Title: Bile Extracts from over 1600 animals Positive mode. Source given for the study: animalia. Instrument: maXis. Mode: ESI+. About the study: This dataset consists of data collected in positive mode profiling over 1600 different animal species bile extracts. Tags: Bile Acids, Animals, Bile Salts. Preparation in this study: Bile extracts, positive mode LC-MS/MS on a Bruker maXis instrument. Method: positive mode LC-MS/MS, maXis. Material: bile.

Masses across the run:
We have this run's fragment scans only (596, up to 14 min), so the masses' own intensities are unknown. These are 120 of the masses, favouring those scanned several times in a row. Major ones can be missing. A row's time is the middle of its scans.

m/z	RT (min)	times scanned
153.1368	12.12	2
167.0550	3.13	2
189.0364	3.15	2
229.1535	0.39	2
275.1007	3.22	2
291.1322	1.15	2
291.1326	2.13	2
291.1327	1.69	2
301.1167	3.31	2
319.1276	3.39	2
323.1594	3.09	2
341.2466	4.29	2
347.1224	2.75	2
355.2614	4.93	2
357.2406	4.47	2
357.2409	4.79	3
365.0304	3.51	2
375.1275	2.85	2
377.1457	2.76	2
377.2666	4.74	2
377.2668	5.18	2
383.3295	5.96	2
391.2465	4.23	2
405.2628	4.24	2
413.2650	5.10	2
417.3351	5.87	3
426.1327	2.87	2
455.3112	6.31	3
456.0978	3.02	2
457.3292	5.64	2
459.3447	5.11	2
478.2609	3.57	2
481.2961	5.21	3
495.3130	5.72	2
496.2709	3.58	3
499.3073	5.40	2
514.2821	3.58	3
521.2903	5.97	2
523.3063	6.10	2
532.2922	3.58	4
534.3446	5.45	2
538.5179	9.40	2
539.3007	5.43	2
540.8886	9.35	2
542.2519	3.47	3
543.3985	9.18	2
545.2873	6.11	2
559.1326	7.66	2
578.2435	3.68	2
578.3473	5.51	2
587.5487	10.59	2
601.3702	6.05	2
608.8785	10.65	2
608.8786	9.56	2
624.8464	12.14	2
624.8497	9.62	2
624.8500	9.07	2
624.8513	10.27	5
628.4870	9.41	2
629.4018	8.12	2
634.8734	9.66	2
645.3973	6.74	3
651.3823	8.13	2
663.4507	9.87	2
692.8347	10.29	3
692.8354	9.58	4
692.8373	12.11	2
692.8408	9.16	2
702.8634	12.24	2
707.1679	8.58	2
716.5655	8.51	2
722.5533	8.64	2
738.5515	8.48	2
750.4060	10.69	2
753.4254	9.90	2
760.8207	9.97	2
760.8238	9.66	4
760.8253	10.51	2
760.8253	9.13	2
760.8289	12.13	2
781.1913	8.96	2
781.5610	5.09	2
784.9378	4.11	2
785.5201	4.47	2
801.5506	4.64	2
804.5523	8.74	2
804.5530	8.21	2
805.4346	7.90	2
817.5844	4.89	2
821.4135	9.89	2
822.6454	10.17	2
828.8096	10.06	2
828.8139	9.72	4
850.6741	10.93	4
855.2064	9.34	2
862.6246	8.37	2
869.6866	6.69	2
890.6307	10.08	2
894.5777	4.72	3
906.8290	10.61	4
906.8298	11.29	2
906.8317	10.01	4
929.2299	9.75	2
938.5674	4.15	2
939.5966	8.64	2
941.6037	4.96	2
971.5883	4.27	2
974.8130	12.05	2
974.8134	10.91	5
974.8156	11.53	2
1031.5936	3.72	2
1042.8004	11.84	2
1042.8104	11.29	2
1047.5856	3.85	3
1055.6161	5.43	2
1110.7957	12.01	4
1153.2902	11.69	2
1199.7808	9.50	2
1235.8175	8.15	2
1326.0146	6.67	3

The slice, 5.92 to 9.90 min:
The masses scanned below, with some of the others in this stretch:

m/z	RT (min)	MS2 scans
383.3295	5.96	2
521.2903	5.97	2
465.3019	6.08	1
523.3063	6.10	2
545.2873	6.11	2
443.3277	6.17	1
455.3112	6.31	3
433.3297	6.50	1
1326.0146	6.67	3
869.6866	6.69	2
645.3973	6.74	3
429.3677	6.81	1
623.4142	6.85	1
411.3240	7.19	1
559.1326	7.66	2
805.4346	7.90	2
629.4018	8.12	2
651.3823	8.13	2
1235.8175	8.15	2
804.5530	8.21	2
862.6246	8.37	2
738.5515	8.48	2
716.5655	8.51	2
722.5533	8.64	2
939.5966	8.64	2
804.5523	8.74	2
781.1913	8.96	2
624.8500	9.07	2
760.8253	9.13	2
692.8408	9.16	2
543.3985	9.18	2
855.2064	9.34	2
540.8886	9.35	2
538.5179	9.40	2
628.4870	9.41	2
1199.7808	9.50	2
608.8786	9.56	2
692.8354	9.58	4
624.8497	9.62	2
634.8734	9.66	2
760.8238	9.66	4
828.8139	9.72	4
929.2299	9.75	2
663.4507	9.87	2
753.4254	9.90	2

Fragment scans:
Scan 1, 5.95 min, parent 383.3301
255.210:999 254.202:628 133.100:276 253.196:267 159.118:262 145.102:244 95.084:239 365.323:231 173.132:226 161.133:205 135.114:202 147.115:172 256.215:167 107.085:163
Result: The ion is C27H43O+. (p = 1.00). Class: Steroids and steroid derivatives.
Peak formulas, by exact mass:
m/z 95.084 C7H11+
m/z 107.085 C8H11+
m/z 133.100 C10H13+
m/z 147.115 C11H15+
m/z 161.133 C12H17+
m/z 173.132 C13H17+
m/z 253.196 C19H25+
m/z 255.210 C19H27+

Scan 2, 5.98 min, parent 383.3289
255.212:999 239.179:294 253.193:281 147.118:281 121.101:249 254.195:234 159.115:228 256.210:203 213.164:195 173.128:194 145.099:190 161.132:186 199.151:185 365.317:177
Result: The ion is C27H43O+. (p = 1.00). Class: Steroids and steroid derivatives.
Peak formulas, by exact mass:
m/z 121.101 C9H13+
m/z 147.118 C11H15+
m/z 159.115 C12H15+
m/z 161.132 C12H17+
m/z 213.164 C16H21+
m/z 239.179 C18H23+
m/z 253.193 C19H25+
m/z 255.212 C19H27+
m/z 365.317 C27H41+

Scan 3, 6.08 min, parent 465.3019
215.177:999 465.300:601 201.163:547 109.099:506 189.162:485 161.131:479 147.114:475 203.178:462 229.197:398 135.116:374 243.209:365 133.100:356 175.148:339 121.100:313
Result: Level 3: related to the [M+H-2H2O]+ ion of 5beta-Cholestane-3alpha,7alpha,26-triol, CC(CO)CCCC(C)C1CCC2C3C(O)CC4CC(O)CCC4(C)C3CCC12C, with +O3S (+79.9568 Da). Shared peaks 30, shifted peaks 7. Ion formula C27H45O4S+. Reads as sulfate added. The link is tentative.
Peak formulas, by exact mass:
m/z 109.099 C8H13+
m/z 121.100 C9H13+
m/z 133.100 C10H13+
m/z 135.116 C10H15+
m/z 147.114 C11H15+
m/z 161.131 C12H17+
m/z 175.148 C13H19+
m/z 189.162 C14H21+
m/z 201.163 C15H21+
m/z 203.178 C15H23+
m/z 215.177 C16H23+
m/z 229.197 C14H29S+
m/z 243.209 C18H27+
m/z 465.300 C27H45O4S+ precursor

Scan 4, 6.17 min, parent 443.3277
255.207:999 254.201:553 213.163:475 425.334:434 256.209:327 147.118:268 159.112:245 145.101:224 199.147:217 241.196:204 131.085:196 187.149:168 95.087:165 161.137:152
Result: By mass alone: 145.101 C11H13+. Formula: undetermined. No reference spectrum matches.

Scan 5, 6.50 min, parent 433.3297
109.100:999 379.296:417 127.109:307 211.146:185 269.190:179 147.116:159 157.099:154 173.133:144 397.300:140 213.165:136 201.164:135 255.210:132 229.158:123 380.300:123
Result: The ion is C27H45O4+. (p = 0.97). Class: Steroids and steroid derivatives.
Possible structures for C27H44O4 [M+H]+ (probability):
Calcitetrol, C=C1C(=CC=C2CCCC3(C)C2CCC3C(C)CCC(O)C(C)(C)O)CC(O)CC1O 0.27
1alpha,23S,25-trihydroxycholecalciferol, C=C1C(=CC=C2CCCC3(C)C2CCC3C(C)CC(O)CC(C)(C)O)CC(O)CC1O 0.16
1-alpha-25,26-dihydroxy-vitamin D3, C=C1C(=CC=C2CCCC3(C)C2CCC3C(C)CCCC(C)(O)CO)CC(O)CC1O 0.06
C=C1C(=CC=C2CCCC3(C)C2CCC3C(C)(O)CCC(O)C(C)C)CC(O)CC1O 0.06
other 0.45
Peak formulas, by exact mass:
m/z 109.100 C8H13+
m/z 127.109 C8H15O+
m/z 147.116 C11H15+
m/z 157.099 C12H13+
m/z 173.133 C13H17+
m/z 201.164 C15H21+
m/z 211.146 C16H19+
m/z 213.165 C16H21+
m/z 229.158 C16H21O+
m/z 255.210 C19H27+
m/z 379.296 C27H39O+

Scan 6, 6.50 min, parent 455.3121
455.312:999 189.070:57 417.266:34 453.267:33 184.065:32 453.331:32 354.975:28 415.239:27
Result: The ion is C29H43O4+. This scan alone may not settle the call.

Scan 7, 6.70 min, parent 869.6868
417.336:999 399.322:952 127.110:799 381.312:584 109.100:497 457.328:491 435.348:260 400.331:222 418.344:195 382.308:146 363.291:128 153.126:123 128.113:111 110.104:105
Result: Ion formula probably C54H93O8+. This ion alone may not settle the call. (p = 0.52).
Peak formulas, by exact mass:
m/z 109.100 C8H13+
m/z 127.110 C8H15O+
m/z 153.126 C10H17O+
m/z 363.291 C23H39O3+
m/z 381.312 C27H41O+
m/z 399.322 C27H43O2+
m/z 417.336 C27H45O3+
m/z 435.348 C27H47O4+
m/z 457.328 C29H45O4+

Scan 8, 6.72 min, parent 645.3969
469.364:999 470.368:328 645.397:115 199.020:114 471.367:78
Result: Ion C35H58NaO9+, likely [M+Na]+ of C35H58O9; structure open. (p = 0.98).
Peak formulas, by exact mass:
m/z 199.020 C6H8NaO6+
m/z 469.364 C29H50NaO3+
m/z 645.397 C35H58NaO9+ precursor

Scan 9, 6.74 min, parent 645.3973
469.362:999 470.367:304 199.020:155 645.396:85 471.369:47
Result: Ion C35H58NaO9+, likely [M+Na]+ of C35H58O9; structure open. (p = 0.97).
Peak formulas, by exact mass:
m/z 199.020 C6H8NaO6+
m/z 469.362 C29H50NaO3+
m/z 645.396 C35H58NaO9+ precursor

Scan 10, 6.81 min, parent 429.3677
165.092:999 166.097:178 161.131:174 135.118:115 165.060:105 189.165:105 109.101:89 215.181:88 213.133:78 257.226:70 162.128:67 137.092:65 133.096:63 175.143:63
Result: Ion C29H49O2+, likely [M+H]+ of C29H48O2; structure open. (p = 0.77). Class: Prenol lipids. This scan alone may not settle the call.
Possible structures for C29H48O2 [M+H]+ (probability):
Cc1c(C)c2c(c(C)c1O)CCC(C)(C=CCC(C)CCCC(C)CCCC(C)C)O2 0.17
Cc1c(C)c2c(c(C)c1O)CCC(C)(CCCC(C)CCCC(C)CCC1CC1C)O2 0.05
C=C(C)C(CCC(C)CCCC(C)C)CCC1(C)CCc2c(C)c(O)c(C)c(C)c2O1 0.04
CCCCCCCCCCCCCC=CCC1(C)CCc2c(C)c(O)c(C)c(C)c2O1 0.03
other 0.71
Peak formulas, by exact mass:
m/z 109.101 C8H13+
m/z 161.131 C12H17+
m/z 165.092 C10H13O2+
m/z 189.165 C14H21+
m/z 257.226 C19H29+

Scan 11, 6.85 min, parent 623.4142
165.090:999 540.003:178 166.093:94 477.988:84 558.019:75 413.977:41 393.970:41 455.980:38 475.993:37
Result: Ion C35H59O9+, likely [M+H]+ of C35H58O9; structure open. (p = 0.92). Class: Prenol lipids.
Peak formulas, by exact mass:
m/z 165.090 C10H13O2+

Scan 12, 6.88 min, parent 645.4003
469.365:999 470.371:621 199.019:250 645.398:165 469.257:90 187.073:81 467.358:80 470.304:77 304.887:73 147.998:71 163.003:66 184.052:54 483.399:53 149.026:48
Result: Ion C35H58NaO9+, likely [M+Na]+ of C35H58O9; structure open. (p = 0.92).
Peak formulas, by exact mass:
m/z 199.019 C6H8NaO6+
m/z 469.257 C26H38NaO6+
m/z 645.398 C35H58NaO9+ precursor

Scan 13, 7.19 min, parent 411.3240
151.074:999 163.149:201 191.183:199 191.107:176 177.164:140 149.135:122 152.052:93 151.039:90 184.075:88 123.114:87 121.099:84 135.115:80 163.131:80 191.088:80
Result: Ion C28H43O2+, likely [M+H]+ of C28H42O2; structure open. (p = 0.98). Class: Prenol lipids.
Possible structures for C28H42O2 [M+H]+ (probability):
beta-Tocotrienol, CC(C)=CCCC(C)=CCCC(C)=CCCC1(C)CCc2c(C)c(O)cc(C)c2O1 0.35
CC(=CCCC(C)=CCCC1(C)CCc2cc(O)c(C)c(C)c2O1)CC=CC(C)C 0.15
gamma-Tocotrienol, CC(C)=CCCC(C)=CCCC(C)=CCCC1(C)CCc2cc(O)c(C)c(C)c2O1 0.11
CC(C)=CCCC(C)=CCCC(C)=CCCC1(C)CCc2c(cc(C)c(O)c2C)O1 0.07
CC(=CCCC(C)=CCCC1(C)CCc2c(C)c(O)cc(C)c2O1)CC=CC(C)C 0.07
other 0.25
Peak formulas, by exact mass:
m/z 121.099 C9H13+
m/z 135.115 C10H15+
m/z 151.074 C9H11O2+
m/z 177.164 C13H21+
m/z 191.107 C12H15O2+

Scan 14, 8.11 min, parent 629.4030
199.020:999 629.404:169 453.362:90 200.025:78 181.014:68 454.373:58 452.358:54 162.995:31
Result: Ion C35H58NaO8+, likely [M+Na]+ of C35H58O8; structure open. (p = 0.94).
Possible structures for C35H58O8 [M+Na]+ (probability):
Cc1c(C)c2c(c(C)c1OC1OC(C(=O)O)C(O)C(O)C1O)CCC(C)(CCCC(C)CCCC(C)CCCC(C)C)O2 (in silico) 0.14
other 0.86
Peak formulas, by exact mass:
m/z 181.014 C8H5O5+
m/z 199.020 C6H8NaO6+
m/z 629.404 C35H58NaO8+ precursor

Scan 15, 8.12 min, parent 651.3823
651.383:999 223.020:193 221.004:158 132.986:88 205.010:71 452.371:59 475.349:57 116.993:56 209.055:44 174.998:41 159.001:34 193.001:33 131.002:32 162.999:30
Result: Appears at about the same time as scan 14, and together they fit one molecule, C35H58O8, as [M+Na]+ there and [M+2Na-H]+ here. Going by this scan only: Mass differences fit C6H8O6 to 475.349. Formula: undetermined. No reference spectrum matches.

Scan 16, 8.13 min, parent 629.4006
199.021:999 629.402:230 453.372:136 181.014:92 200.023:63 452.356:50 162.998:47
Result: Ion C35H58NaO8+, likely [M+Na]+ of C35H58O8; structure open. (p = 0.93).
Possible structures for C35H58O8 [M+Na]+ (probability):
Cc1c(C)c2c(c(C)c1OC1OC(C(=O)O)C(O)C(O)C1O)CCC(C)(CCCC(C)CCCC(C)CCCC(C)C)O2 (in silico) 0.14
other 0.86
Peak formulas, by exact mass:
m/z 162.998 C6H4NaO4+
m/z 181.014 C8H5O5+
m/z 629.402 C35H58NaO8+ precursor

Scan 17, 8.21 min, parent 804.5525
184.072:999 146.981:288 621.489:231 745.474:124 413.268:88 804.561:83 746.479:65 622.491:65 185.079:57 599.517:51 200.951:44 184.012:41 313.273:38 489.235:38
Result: [M+H]+ of PC 38:7, C46H78NO8P. (p = 0.91).
Peak formulas, by exact mass:
m/z 184.072 C5H15NO4P+
m/z 185.079 C9H13O4+
m/z 745.474 C43H70O8P+
m/z 746.479 C42H69NO8P+

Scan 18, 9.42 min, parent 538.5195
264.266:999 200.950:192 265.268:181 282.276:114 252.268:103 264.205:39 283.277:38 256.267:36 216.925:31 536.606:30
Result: [M+H]+ of Cer 18:1;O2/16:0, C34H67NO3 (rule-based lipid annotation). Double-bond positions are not determined.
Peak formulas, by exact mass:
m/z 252.268 C17H34N+
m/z 264.266 C18H34N+
m/z 282.276 C18H36NO+

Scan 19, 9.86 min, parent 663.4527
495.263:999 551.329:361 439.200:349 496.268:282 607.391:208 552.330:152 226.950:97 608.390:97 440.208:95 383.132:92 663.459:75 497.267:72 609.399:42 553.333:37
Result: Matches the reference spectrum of Tris(2,4-di-tert-butylphenyl)phosphate. Formula C42H63O4P, ion [M+H]+, structure CC(C)(C)c1ccc(OP(=O)(Oc2ccc(C(C)(C)C)cc2C(C)(C)C)Oc2ccc(C(C)(C)C)cc2C(C)(C)C)c(C(C)(C)C)c1. Class: Organic phosphoric acids and derivatives.
Peak formulas, by exact mass:
m/z 439.200 C26H32O4P+
m/z 495.263 C30H40O4P+
m/z 551.329 C34H48O4P+
m/z 607.391 C38H56O4P+
m/z 609.399 C38H58O4P+

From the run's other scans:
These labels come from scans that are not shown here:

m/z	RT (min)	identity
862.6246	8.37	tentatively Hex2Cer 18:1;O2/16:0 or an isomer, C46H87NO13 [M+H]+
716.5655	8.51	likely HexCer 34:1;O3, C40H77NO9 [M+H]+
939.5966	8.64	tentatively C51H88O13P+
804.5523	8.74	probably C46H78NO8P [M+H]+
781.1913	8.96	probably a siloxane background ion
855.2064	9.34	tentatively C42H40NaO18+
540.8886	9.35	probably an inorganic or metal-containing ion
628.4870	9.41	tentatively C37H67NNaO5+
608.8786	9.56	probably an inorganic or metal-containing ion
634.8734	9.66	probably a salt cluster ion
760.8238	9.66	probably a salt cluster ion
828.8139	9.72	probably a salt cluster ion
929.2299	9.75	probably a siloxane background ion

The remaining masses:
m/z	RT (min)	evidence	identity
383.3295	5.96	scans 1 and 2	C27H43O+
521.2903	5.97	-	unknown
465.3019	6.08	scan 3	C27H45O4S+
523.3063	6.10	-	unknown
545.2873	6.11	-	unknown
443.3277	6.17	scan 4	unknown
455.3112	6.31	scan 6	probably C29H43O4+
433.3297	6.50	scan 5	C27H45O4+
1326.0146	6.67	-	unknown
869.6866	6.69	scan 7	tentatively C54H93O8+
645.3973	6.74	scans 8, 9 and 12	probably C35H58O9 [M+Na]+
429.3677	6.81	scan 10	probably C29H48O2 [M+H]+
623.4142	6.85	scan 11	probably C35H58O9 [M+H]+
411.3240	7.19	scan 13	probably C28H42O2 [M+H]+
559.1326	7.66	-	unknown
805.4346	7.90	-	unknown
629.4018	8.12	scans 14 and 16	probably C35H58O8 [M+Na]+
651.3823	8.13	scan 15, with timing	probably [M+2Na-H]+ of the molecule that gives 629.4018 (C35H58O8)
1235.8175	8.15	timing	probably [2M+Na]+ of the molecule that gives 629.4018 (C35H58O8)
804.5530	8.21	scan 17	PC 38:7, C46H78NO8P [M+H]+
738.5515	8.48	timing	probably [M+Na]+ of the molecule that gives 716.5655 (likely HexCer 34:1;O3)
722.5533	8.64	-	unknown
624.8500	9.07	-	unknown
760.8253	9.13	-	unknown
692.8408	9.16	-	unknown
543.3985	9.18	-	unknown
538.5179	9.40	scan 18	Cer 18:1;O2/16:0, C34H67NO3 [M+H]+
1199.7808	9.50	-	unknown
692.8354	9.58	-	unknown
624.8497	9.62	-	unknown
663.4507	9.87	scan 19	putatively Tris(2,4-di-tert-butylphenyl)phosphate, C42H63O4P [M+H]+, usually a lab contaminant
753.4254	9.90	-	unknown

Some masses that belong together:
- At 8.12 min, 3 masses probably come from one molecule, C35H58O8: 629.4018 [M+Na]+, 651.3823 [M+2Na-H]+ and 1235.8175 [2M+Na]+.
- At 8.51 min, 2 masses probably come from one molecule, likely HexCer 34:1;O3 (C40H77NO9): 716.5655 [M+H]+ and 738.5515 [M+Na]+.